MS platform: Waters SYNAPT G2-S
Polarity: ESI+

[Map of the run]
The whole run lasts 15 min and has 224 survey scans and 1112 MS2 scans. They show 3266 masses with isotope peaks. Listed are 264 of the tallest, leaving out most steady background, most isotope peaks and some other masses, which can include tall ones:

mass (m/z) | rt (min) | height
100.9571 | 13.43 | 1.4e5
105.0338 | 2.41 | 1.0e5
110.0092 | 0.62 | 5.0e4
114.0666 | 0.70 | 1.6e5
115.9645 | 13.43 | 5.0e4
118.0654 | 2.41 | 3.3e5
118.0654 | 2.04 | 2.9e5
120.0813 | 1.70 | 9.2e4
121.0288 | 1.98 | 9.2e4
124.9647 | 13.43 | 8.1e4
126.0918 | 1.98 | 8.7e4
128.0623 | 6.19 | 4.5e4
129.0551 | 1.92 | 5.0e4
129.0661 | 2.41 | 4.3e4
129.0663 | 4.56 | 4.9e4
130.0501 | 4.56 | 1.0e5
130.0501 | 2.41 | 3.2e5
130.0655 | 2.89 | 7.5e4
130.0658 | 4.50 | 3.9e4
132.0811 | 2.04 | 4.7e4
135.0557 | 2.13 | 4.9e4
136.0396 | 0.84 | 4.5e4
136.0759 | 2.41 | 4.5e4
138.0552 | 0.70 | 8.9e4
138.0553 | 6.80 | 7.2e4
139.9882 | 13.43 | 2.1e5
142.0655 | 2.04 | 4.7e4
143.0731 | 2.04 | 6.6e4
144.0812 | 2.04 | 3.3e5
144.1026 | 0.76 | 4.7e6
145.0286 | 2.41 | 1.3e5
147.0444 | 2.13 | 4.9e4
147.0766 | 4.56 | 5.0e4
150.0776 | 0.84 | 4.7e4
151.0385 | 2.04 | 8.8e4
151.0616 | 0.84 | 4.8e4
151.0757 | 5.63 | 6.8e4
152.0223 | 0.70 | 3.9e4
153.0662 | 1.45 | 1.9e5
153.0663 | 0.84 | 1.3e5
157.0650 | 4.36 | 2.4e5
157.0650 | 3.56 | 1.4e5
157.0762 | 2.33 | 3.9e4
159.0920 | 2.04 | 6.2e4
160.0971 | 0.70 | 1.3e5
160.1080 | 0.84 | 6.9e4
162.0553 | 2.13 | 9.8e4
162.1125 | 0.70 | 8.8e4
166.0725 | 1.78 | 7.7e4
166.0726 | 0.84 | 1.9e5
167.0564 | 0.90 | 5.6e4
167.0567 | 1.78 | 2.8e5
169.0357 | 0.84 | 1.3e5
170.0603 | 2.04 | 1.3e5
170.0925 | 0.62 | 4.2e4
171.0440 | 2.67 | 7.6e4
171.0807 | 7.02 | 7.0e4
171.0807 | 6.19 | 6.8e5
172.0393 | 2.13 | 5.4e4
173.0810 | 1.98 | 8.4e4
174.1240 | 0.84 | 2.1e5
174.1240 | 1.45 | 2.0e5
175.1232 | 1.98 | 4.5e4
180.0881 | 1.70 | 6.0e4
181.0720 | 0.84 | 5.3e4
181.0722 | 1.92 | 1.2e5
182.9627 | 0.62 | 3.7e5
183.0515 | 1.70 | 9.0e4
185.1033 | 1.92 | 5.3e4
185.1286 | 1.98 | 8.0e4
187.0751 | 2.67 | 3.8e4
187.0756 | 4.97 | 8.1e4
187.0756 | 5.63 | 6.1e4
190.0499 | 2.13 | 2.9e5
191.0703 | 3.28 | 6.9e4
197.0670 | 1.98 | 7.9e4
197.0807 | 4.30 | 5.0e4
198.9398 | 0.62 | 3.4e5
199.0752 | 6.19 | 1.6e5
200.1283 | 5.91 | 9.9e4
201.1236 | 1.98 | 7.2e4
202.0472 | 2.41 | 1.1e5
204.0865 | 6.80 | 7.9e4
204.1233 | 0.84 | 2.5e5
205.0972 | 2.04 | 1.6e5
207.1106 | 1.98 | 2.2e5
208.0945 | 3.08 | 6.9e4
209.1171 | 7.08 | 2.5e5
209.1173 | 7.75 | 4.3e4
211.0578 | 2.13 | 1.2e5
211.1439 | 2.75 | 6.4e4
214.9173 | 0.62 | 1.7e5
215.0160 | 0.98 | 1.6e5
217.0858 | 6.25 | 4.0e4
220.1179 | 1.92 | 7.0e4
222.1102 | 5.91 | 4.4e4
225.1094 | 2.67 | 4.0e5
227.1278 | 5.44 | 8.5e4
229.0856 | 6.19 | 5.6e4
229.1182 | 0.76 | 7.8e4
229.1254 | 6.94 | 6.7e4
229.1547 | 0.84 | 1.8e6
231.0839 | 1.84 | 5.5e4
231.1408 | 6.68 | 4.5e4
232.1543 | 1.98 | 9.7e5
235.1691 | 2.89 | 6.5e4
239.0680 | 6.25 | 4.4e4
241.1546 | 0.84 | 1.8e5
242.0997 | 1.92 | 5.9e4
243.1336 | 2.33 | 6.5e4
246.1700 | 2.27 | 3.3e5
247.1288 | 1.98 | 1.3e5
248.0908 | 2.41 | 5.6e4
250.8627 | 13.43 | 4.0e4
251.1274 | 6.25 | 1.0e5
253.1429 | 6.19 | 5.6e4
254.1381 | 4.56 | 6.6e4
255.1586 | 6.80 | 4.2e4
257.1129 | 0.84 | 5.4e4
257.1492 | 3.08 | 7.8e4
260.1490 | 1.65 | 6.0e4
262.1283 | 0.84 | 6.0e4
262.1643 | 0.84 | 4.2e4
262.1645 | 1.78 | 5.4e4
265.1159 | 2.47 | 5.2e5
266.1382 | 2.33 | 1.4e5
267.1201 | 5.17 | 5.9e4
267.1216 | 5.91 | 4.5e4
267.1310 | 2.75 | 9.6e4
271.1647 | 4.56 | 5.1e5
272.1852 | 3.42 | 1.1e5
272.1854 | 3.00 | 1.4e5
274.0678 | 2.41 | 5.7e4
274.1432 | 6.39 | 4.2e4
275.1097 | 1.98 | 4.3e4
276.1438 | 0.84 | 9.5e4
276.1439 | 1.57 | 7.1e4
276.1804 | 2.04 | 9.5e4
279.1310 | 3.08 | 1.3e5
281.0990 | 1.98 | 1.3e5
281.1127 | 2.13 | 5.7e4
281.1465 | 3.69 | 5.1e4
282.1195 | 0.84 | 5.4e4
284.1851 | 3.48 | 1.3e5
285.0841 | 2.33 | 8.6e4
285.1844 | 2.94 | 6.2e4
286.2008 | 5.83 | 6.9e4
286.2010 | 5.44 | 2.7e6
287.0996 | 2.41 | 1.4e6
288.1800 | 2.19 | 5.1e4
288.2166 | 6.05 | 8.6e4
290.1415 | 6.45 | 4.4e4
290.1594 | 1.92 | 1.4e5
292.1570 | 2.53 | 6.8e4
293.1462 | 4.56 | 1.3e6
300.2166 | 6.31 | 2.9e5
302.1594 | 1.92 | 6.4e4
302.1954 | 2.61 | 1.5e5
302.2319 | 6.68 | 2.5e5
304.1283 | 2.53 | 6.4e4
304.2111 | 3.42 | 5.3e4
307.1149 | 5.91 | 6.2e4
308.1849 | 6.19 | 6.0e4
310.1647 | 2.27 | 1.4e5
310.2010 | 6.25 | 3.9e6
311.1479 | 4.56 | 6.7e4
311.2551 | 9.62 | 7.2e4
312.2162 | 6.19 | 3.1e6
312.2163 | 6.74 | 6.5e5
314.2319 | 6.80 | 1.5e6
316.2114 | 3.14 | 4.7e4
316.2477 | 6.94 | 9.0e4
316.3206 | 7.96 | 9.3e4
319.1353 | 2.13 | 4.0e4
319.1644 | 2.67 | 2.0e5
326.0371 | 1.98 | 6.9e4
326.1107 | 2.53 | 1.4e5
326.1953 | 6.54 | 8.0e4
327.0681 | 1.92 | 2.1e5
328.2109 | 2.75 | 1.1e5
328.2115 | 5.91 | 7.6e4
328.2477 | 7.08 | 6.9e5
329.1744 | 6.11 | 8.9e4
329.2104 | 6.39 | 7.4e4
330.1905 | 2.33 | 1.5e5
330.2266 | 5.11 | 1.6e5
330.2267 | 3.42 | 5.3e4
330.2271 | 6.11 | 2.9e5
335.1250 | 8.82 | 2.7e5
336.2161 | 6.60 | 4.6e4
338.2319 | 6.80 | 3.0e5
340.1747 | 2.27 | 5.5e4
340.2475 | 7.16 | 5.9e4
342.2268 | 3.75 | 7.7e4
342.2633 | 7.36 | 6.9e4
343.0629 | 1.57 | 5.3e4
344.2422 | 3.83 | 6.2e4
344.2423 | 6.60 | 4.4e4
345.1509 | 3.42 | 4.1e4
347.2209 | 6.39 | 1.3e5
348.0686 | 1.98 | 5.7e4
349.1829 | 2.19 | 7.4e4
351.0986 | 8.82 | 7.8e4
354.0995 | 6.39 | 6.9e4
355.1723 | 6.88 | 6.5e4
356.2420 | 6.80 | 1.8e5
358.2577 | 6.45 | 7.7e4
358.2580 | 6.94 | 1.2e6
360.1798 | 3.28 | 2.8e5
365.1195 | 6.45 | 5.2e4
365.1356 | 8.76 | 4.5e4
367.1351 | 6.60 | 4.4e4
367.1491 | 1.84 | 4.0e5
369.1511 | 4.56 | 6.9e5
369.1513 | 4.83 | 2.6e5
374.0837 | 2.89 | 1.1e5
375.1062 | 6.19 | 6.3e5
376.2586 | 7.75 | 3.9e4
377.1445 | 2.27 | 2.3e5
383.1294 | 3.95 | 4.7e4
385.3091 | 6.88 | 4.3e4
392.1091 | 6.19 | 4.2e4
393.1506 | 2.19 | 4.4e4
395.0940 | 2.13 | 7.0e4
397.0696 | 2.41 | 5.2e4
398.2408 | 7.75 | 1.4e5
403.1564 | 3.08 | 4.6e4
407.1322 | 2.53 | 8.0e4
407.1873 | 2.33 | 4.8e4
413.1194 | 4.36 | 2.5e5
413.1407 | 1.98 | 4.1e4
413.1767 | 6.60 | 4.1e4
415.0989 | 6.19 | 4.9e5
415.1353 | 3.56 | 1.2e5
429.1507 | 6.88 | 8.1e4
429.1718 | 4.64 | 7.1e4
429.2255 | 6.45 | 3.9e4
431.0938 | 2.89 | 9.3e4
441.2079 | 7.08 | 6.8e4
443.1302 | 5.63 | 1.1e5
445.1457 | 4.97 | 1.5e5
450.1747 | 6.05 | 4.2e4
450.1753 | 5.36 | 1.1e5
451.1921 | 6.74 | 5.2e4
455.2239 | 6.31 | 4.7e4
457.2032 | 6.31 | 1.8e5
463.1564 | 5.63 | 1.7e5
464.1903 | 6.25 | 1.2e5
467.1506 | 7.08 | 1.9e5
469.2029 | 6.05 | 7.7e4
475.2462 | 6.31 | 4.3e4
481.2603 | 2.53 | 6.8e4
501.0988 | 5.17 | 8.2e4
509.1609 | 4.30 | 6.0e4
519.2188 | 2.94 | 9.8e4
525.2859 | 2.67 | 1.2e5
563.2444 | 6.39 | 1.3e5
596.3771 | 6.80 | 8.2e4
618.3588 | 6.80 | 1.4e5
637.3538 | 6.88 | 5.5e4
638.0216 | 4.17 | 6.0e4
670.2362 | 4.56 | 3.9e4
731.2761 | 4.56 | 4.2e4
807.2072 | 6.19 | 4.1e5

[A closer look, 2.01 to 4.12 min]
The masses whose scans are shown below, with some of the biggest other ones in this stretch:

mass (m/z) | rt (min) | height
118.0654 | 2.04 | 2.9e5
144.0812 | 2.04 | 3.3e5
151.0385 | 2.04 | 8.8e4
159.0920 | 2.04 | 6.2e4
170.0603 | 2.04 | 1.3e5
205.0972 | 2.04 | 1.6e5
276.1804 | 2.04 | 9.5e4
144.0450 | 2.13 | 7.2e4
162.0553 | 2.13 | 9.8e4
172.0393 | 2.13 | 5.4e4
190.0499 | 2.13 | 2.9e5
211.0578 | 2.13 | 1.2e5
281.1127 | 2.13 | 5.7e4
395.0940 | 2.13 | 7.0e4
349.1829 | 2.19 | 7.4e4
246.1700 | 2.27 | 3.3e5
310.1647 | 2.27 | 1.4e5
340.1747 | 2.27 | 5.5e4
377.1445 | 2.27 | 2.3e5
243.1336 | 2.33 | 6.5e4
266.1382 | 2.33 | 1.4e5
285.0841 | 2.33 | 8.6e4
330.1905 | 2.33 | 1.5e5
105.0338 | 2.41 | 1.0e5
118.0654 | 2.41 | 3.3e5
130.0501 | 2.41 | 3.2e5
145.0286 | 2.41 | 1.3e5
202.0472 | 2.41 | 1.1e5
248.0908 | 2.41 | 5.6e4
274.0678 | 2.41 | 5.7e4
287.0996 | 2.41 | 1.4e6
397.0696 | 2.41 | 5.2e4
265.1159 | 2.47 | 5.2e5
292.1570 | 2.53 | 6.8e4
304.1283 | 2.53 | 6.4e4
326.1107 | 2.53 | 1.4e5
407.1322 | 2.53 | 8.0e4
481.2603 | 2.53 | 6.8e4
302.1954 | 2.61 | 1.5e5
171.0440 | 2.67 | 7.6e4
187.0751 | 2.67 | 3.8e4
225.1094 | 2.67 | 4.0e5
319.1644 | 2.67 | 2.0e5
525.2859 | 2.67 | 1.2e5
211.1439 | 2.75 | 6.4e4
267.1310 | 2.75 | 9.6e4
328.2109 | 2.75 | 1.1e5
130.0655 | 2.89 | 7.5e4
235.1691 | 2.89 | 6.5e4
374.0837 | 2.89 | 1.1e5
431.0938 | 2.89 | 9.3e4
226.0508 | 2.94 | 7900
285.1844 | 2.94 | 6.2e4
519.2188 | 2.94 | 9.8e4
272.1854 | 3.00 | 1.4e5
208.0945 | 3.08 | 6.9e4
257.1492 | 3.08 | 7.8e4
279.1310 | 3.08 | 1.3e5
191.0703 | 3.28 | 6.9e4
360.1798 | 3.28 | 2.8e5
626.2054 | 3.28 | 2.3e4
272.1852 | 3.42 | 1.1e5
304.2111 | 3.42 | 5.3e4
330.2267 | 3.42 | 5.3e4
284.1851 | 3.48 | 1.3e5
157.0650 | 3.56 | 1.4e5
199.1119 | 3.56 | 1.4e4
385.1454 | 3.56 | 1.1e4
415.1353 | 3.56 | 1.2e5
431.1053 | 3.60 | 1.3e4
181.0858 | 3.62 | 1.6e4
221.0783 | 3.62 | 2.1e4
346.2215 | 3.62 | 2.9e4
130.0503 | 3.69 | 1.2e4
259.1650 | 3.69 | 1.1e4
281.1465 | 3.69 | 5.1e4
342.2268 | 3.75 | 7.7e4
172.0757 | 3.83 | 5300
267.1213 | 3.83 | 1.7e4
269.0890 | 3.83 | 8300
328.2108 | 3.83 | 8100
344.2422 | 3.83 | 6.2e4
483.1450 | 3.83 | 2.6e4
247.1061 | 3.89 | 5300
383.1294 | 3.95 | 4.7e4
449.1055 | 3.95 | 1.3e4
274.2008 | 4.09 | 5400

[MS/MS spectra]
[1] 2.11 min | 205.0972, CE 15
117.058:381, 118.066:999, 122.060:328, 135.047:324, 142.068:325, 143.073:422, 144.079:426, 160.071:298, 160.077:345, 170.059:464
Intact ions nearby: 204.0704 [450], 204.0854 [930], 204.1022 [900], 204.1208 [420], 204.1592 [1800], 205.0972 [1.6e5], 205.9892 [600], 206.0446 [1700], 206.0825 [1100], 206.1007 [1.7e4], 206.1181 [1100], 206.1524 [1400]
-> Precursor loses CH3NO to 160.077. Fragments: 170.059 C11H8NO+, 118.066 C8H8N+. Composition C11H13N2O2+; not identified further.

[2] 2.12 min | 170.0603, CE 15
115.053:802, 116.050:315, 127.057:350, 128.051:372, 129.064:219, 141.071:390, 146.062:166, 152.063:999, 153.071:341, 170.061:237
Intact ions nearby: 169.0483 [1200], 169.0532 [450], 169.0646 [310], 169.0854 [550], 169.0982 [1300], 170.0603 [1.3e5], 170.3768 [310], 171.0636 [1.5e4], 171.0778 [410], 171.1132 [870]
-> Appears at about the same time as scan 1, which has this ion among its fragments, so it may be a piece broken off in the ion source. Going by this scan only: Precursor loses C2H2O to 128.051. Peaks explained: 116.050 C8H6N+, 115.053 C9H7+. Tentative composition C11H8NO+. Some main peaks are unassigned, so the spectrum may be mixed.

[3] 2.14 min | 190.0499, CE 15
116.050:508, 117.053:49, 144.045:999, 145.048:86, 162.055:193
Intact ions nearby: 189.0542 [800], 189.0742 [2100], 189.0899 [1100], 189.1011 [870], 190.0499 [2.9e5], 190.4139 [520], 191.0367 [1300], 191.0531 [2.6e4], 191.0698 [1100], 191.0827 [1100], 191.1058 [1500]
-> Precursor loses CO to 162.055, CH2O2 to 144.045, C2H2O3 to 116.050. Fragment formulas: 144.045 C9H6NO+, 116.050 C8H6N+. [M+H]+ of C10H7NO3, probably Kynurenic acid, O=C(O)c1cc(=O)c2ccccc2[nH]1. Estimated probability 0.89. Class: Quinolines and derivatives.
Candidates for C10H7NO3 [M+H]+, with the chance of each: Kynurenic acid, O=C(O)c1cc(=O)c2ccccc2[nH]1, p=0.89 | other, p=0.11

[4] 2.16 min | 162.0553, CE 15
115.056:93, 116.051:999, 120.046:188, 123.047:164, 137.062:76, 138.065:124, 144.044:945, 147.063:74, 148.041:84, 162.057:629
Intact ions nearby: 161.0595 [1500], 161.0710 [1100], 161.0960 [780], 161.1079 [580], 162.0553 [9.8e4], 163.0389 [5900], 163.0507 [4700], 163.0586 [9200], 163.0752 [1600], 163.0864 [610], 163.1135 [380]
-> Elutes with scan 3, whose fragments include this mass, so it may be a piece broken off in the ion source. From this scan alone: Precursor loses H2O to 144.044, C2H2O to 120.046, CH2O2 to 116.051. Tentative formulas, best first: C9H8NO2+, score 0.95. Top candidate: [M+H]+ of C9H7NO2. Under C9H8NO2+: assigned ions: 144.044 C9H6NO+, 120.046 C7H6NO+, 116.051 C8H6N+. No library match.

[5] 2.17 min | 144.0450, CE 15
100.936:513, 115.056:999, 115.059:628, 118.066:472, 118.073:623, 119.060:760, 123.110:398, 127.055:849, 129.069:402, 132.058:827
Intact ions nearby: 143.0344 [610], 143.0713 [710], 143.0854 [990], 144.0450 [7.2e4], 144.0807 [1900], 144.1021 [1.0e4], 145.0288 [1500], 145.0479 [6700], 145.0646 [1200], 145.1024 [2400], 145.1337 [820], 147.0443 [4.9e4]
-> Comes out with scan 3, whose fragments include this mass, so it may be a piece formed before the scan. From this scan alone: Composition C9H6NO+; not identified further. This ion alone may not settle the call.

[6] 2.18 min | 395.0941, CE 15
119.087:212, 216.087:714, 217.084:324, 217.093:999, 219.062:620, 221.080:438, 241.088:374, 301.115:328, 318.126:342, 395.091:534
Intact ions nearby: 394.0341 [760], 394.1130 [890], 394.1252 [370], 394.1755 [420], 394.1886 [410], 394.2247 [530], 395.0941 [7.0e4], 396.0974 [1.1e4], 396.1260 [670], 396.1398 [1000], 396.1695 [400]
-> Precursor loses C6H8O6 to 219.062. Tentative composition C16H20NaO10+. This scan alone may not settle the call.

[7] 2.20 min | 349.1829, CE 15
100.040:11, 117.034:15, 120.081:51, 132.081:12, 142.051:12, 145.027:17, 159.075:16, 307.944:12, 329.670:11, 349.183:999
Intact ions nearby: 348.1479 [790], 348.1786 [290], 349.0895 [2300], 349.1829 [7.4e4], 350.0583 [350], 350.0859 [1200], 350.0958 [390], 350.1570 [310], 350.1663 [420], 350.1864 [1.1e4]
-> Low-mass fragments fit 132.081 C9H10N+, 120.081 C8H10N+, 100.040 C4H6NO2+. Often a marker: 120.081 (phenylalanine immonium); isomers are possible. No formula scored well. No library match.

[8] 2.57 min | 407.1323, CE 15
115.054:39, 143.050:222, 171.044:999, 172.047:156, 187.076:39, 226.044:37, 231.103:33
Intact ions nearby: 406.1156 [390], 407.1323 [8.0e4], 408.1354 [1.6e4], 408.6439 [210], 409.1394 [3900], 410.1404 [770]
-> Tentative formulas, best first: C14H24N4O8P+, score 0.17. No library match.

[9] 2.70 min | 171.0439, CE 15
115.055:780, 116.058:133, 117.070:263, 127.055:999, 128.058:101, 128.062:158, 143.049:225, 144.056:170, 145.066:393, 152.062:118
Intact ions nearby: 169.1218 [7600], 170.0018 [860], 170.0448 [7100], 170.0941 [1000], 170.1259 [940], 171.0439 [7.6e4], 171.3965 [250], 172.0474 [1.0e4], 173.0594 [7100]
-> Precursor loses CO to 143.049, CO2 to 127.055. Likely formula C11H6O2 ([M+H]+, ion C11H7O2+). Estimated probability 0.78.

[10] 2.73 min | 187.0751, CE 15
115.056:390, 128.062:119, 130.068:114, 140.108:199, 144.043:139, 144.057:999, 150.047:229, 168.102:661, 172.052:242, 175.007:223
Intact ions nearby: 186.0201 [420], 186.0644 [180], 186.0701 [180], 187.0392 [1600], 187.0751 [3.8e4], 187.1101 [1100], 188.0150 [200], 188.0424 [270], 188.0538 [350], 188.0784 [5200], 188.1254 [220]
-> Tentative composition C12H11O2+. Estimated probability 0.80.

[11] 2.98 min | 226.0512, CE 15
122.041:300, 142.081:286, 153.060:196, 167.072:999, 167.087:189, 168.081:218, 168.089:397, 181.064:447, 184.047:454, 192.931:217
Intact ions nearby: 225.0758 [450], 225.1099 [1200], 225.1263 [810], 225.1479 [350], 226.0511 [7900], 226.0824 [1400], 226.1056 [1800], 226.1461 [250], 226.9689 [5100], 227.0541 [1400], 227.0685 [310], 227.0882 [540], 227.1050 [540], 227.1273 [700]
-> No formula scored well. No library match.

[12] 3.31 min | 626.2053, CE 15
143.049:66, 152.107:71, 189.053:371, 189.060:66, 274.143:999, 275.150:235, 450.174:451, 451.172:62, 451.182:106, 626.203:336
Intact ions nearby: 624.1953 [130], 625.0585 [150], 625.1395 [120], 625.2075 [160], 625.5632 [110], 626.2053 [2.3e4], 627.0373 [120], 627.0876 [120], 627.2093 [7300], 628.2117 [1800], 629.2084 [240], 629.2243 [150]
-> Peaks explained: 275.150 C13H23O6+, 274.143 C16H20NO3+, 189.053 C11H9O3+. Likely formula C28H35NO15 ([M+H]+, ion C28H36NO15+). Estimated probability 0.91.

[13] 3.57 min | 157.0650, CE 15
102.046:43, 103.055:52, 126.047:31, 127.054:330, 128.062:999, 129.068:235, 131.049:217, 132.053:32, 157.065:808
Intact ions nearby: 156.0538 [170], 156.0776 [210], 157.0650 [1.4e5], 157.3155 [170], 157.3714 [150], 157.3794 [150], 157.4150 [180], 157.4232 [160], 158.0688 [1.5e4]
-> Assigned ions: 131.049 C9H7O+, 127.054 C10H7+, 103.055 C8H7+. Composition C11H9O+; not identified further. Estimated probability 1.00.

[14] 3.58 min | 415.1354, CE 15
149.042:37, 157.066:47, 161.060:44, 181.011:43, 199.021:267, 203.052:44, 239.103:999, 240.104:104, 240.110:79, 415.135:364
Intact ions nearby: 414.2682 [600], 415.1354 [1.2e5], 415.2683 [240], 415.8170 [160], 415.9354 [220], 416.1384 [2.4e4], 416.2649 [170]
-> Precursor loses C6H8O6 to 239.103. No formula scored well. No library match.

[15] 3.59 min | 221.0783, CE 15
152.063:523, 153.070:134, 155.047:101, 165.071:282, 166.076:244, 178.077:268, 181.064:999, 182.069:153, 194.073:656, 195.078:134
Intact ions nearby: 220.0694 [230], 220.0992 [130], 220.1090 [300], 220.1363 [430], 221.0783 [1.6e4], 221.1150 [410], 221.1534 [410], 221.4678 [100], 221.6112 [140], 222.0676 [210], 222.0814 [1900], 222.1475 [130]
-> Tentative composition C10H14NaO4+. This ion alone may not settle the call. Some main peaks are unassigned, so the spectrum may be mixed.

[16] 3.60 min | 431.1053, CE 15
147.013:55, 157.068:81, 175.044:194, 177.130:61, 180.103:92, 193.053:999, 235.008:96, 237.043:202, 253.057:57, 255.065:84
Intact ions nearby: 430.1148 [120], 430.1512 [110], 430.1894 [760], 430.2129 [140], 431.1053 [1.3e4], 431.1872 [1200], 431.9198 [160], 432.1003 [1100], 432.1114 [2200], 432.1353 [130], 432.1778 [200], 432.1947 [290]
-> Tentative formulas, best first: C16H23N4O6S2+, score 0.14. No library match.

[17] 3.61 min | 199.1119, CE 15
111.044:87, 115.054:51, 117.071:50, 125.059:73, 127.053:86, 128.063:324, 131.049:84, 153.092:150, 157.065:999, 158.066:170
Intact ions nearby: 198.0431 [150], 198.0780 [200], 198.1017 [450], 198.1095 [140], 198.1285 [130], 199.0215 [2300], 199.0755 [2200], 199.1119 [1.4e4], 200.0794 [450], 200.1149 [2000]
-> Precursor loses C3H6 to 157.065. Fragment formulas: 157.065 C11H9O+, 131.049 C9H7O+. Tentative composition C14H15O+. Estimated probability 0.81.

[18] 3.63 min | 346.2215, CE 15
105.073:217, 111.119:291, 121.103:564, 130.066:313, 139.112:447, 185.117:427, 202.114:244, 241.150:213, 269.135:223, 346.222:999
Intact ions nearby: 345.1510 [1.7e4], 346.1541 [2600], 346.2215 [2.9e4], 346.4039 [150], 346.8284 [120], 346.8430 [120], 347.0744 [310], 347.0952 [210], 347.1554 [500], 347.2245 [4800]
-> Tentative composition C17H32NO6+. The call may need more than this one scan.

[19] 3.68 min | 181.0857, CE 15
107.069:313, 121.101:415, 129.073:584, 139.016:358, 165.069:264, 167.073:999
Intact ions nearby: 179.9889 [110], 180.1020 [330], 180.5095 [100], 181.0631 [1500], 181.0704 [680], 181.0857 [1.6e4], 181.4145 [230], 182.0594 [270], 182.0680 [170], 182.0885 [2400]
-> Composition C10H13O3+; not identified further. This scan alone may not settle the call. Some main peaks are unassigned, so the spectrum may be mixed.

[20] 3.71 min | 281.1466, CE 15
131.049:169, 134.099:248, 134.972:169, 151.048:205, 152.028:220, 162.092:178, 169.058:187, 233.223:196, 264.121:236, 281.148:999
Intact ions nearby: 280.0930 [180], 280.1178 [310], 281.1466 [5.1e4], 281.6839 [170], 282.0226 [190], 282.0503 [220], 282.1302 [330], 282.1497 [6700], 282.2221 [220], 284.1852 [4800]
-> Precursor loses NH3 to 264.121. Tentative composition C12H22N2NaO4+. This ion alone may not settle the call. Some main peaks are unassigned, so the spectrum may be mixed.

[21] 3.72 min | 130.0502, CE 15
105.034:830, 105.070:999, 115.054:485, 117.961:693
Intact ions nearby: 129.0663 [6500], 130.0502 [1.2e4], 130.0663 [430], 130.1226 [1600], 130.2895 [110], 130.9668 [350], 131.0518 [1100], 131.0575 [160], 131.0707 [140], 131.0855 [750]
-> Tentative composition C5H8NO3+. This scan alone may not settle the call. Some main peaks are unassigned, so the spectrum may be mixed.

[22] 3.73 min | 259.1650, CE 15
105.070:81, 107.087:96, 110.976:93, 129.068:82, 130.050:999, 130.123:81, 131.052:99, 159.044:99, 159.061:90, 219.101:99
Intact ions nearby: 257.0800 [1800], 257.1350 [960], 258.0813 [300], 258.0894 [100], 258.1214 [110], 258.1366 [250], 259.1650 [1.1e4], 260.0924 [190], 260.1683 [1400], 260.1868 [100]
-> Assigned product ions: 130.123 C7H16NO+, 130.050 C5H8NO3+, 107.087 C8H11+, 105.070 C8H9+. [M+H]+ of C12H22N2O4; probably Gln-C7:0, CCCCCCC(=O)NC(CCC(N)=O)C(=O)O or a near isomer. Estimated probability 0.74. Class: Carboxylic acids and derivatives.
Candidates for C12H22N2O4 [M+H]+, with the chance of each: Gln-C7:0, CCCCCCC(=O)NC(CCC(N)=O)C(=O)O, p=0.21 | other, p=0.79

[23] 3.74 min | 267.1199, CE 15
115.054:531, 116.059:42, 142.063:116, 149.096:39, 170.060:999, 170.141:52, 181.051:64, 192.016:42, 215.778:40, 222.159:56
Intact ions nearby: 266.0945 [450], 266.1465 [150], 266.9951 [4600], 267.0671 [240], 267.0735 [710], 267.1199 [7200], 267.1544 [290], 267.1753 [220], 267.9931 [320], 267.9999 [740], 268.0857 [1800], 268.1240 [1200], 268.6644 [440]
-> Composition C14H19O5+; not identified further. This scan alone may not settle the call. Some main peaks are unassigned, so the spectrum may be mixed. The spectrum may be mixed.

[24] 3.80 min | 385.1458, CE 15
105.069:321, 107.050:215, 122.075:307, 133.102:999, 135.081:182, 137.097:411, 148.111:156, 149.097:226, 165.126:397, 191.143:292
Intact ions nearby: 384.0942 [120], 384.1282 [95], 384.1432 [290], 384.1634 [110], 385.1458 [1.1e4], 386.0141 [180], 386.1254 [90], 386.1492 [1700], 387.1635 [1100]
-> Low-mass fragments fit 133.102 C10H13+, 107.050 C7H7O+. No formula scored well. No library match.

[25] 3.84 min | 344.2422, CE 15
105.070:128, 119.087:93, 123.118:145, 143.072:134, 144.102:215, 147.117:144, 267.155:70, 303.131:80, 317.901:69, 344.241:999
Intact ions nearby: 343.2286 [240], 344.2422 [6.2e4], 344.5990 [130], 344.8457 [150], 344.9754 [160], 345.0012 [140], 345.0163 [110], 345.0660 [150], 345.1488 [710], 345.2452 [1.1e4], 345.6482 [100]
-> Tentative formulas, best first: C18H34NO5+, score 0.52. Under C18H34NO5+: fragment formulas: 147.117 C11H15+, 144.102 C7H14NO2+, 123.118 C9H15+, 119.087 C9H11+, 105.070 C8H9+. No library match.

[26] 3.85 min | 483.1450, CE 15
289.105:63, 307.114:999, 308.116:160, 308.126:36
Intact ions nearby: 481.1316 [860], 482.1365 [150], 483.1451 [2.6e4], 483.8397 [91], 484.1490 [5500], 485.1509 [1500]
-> Precursor loses C6H8O6 to 307.114. Tentative composition C20H28NaO12+. Estimated probability 0.76.

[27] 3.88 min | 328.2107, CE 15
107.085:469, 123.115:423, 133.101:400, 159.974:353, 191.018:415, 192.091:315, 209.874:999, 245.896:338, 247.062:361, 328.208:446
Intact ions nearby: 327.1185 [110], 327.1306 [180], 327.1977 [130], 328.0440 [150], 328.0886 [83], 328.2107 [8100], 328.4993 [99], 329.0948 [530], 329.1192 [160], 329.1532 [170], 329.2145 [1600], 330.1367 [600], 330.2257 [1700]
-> Low-mass fragments fit 133.101 C10H13+. No formula scored well. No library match.

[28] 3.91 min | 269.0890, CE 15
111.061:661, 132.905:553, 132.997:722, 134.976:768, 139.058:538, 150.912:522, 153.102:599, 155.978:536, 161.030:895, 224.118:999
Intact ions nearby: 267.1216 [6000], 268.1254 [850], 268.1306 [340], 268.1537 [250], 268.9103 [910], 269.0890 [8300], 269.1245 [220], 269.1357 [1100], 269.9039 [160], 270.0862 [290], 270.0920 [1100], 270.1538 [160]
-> Tentative composition C13H14N2NaO3+. This ion alone may not settle the call. Some main peaks are unassigned, so the spectrum may be mixed.

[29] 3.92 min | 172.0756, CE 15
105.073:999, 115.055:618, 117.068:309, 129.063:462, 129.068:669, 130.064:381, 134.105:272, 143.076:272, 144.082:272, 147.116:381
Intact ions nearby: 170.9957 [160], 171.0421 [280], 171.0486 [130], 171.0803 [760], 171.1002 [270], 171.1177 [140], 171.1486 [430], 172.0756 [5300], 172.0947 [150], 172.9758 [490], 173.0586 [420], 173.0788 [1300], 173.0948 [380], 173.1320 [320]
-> Precursor loses CO to 144.082. Fragment formulas: 144.082 C10H10N+, 115.055 C9H7+. Tentative composition C11H10NO+. Some main peaks are unassigned, so the spectrum may be mixed.

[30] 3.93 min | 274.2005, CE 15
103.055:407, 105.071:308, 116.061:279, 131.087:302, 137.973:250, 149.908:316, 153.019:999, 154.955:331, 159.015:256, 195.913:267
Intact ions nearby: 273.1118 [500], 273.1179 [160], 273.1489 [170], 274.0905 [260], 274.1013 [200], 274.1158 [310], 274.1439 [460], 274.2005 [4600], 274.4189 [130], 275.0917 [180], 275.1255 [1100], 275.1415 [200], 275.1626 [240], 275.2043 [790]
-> No formula scored well. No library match.

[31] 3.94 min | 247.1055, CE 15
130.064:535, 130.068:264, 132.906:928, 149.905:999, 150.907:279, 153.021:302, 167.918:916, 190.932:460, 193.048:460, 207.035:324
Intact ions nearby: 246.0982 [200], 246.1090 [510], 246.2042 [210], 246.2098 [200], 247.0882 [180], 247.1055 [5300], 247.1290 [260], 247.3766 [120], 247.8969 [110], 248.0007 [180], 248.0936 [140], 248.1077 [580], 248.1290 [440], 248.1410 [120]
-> Tentative composition C13H15N2O3+. This scan alone may not settle the call. Some main peaks are unassigned, so the spectrum may be mixed.

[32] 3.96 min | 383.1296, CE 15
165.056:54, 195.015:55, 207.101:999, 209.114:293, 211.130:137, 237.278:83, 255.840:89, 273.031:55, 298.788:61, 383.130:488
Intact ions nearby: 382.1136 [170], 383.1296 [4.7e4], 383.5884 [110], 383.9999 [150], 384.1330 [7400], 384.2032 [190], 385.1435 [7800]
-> Likely formula C16H24O9 ([M+Na]+, ion C16H24NaO9+). This scan alone may not settle the call. Estimated probability 0.71.

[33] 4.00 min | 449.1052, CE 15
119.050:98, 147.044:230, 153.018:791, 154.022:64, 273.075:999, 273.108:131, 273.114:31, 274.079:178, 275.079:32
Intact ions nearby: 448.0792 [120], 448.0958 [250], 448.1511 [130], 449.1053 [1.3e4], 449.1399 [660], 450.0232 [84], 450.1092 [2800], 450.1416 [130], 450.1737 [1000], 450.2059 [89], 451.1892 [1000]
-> Fragments: 273.075 C15H13O5+, 153.018 C7H5O4+. Composition C21H21O11+; not identified further. Estimated probability 0.98. Class: Flavonoids.

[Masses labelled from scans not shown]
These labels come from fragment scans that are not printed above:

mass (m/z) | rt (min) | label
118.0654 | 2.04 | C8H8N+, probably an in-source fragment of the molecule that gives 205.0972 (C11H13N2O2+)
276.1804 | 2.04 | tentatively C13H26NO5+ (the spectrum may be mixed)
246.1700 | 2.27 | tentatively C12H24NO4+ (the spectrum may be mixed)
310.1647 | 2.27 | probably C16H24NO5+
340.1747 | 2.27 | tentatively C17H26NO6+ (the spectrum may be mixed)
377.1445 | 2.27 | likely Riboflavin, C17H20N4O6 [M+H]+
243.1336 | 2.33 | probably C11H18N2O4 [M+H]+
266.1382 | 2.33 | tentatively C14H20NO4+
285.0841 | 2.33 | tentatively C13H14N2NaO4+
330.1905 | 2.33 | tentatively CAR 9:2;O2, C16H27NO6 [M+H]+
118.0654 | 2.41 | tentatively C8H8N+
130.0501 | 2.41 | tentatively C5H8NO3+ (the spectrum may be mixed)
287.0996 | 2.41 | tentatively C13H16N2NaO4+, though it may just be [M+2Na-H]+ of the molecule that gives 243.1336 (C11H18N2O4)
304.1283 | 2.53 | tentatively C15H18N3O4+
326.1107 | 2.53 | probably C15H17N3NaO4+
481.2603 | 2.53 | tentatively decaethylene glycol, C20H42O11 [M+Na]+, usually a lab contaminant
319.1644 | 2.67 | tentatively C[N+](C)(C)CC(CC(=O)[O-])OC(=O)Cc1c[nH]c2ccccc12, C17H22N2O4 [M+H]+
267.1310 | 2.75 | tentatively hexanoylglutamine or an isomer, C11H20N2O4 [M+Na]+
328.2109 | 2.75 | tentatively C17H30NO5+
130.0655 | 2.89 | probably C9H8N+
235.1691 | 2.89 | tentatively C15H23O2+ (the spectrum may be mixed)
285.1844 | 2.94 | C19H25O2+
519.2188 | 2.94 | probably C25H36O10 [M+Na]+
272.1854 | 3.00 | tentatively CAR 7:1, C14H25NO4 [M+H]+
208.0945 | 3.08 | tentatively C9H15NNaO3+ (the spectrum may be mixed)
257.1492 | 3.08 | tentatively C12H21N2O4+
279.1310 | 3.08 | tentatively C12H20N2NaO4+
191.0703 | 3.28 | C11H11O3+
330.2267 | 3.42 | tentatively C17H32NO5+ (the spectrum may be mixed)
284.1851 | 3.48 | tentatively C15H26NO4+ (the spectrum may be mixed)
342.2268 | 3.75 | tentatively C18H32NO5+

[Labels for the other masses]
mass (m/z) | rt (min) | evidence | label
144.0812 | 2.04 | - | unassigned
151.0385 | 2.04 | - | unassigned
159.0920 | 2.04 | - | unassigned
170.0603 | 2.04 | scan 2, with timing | C11H8NO+, probably an in-source fragment of the molecule that gives 205.0972 (C11H13N2O2+)
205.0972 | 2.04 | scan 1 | probably C11H13N2O2+
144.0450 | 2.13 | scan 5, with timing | C9H6NO+, probably an in-source fragment of the molecule that gives 190.0499 (likely Kynurenic acid)
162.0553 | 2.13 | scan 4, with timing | probably an in-source fragment of the molecule that gives 190.0499 (likely Kynurenic acid)
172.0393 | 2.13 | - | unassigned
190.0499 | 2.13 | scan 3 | likely Kynurenic acid, C10H7NO3 [M+H]+
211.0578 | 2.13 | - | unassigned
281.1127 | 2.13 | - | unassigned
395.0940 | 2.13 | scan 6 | tentatively C16H20NaO10+
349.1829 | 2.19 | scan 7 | unassigned
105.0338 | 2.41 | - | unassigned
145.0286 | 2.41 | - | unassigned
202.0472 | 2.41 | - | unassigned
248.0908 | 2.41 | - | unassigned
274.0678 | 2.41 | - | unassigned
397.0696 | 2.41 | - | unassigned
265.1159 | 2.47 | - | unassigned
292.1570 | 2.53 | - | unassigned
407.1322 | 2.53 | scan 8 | unassigned
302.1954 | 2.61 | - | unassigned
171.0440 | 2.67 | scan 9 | probably C11H6O2 [M+H]+
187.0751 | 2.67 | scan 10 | tentatively C12H11O2+
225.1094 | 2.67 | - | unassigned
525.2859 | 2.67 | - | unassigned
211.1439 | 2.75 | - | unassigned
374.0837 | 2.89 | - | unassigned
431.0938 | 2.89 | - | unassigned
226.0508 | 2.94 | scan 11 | unassigned
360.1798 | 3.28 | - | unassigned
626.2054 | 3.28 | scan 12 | probably C28H35NO15 [M+H]+
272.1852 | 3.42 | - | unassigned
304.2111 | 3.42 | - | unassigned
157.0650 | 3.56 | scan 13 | C11H9O+
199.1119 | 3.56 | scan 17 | tentatively C14H15O+
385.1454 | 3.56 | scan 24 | unassigned
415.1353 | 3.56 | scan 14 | unassigned
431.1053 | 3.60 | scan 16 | unassigned
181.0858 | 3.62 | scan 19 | probably C10H13O3+ (the spectrum may be mixed)
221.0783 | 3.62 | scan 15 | tentatively C10H14NaO4+ (the spectrum may be mixed)
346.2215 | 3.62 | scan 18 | tentatively C17H32NO6+
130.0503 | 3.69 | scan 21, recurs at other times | tentatively C5H8NO3+ (the spectrum may be mixed) (perhaps background, or a peak's tail)
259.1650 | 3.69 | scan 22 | likely Gln-C7:0 or an isomer, C12H22N2O4 [M+H]+
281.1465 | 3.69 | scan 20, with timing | probably [M+Na]+ of the molecule that gives 259.1650 (likely Gln-C7:0 or an isomer)
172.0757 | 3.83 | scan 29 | tentatively C11H10NO+ (the spectrum may be mixed)
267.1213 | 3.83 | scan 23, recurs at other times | probably C14H19O5+ (the spectrum may be mixed) (perhaps background, or a peak's tail)
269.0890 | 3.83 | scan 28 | tentatively C13H14N2NaO3+ (the spectrum may be mixed)
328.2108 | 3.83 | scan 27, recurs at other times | unassigned (perhaps background, or a peak's tail)
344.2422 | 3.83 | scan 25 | unassigned
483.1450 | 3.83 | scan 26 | tentatively C20H28NaO12+
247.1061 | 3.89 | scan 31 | tentatively C13H15N2O3+ (the spectrum may be mixed)
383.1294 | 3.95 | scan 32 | probably C16H24O9 [M+Na]+
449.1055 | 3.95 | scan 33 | C21H21O11+
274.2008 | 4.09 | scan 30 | unassigned

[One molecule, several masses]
- At 2.13 min, 3 masses probably come from one molecule, likely Kynurenic acid (C10H7NO3): 190.0499 [M+H]+, 144.0450 fragment and 162.0553 fragment.
- At 3.69 min, 2 masses probably come from one molecule, likely Gln-C7:0 or an isomer (C12H22N2O4): 259.1650 [M+H]+ and 281.1465 [M+Na]+.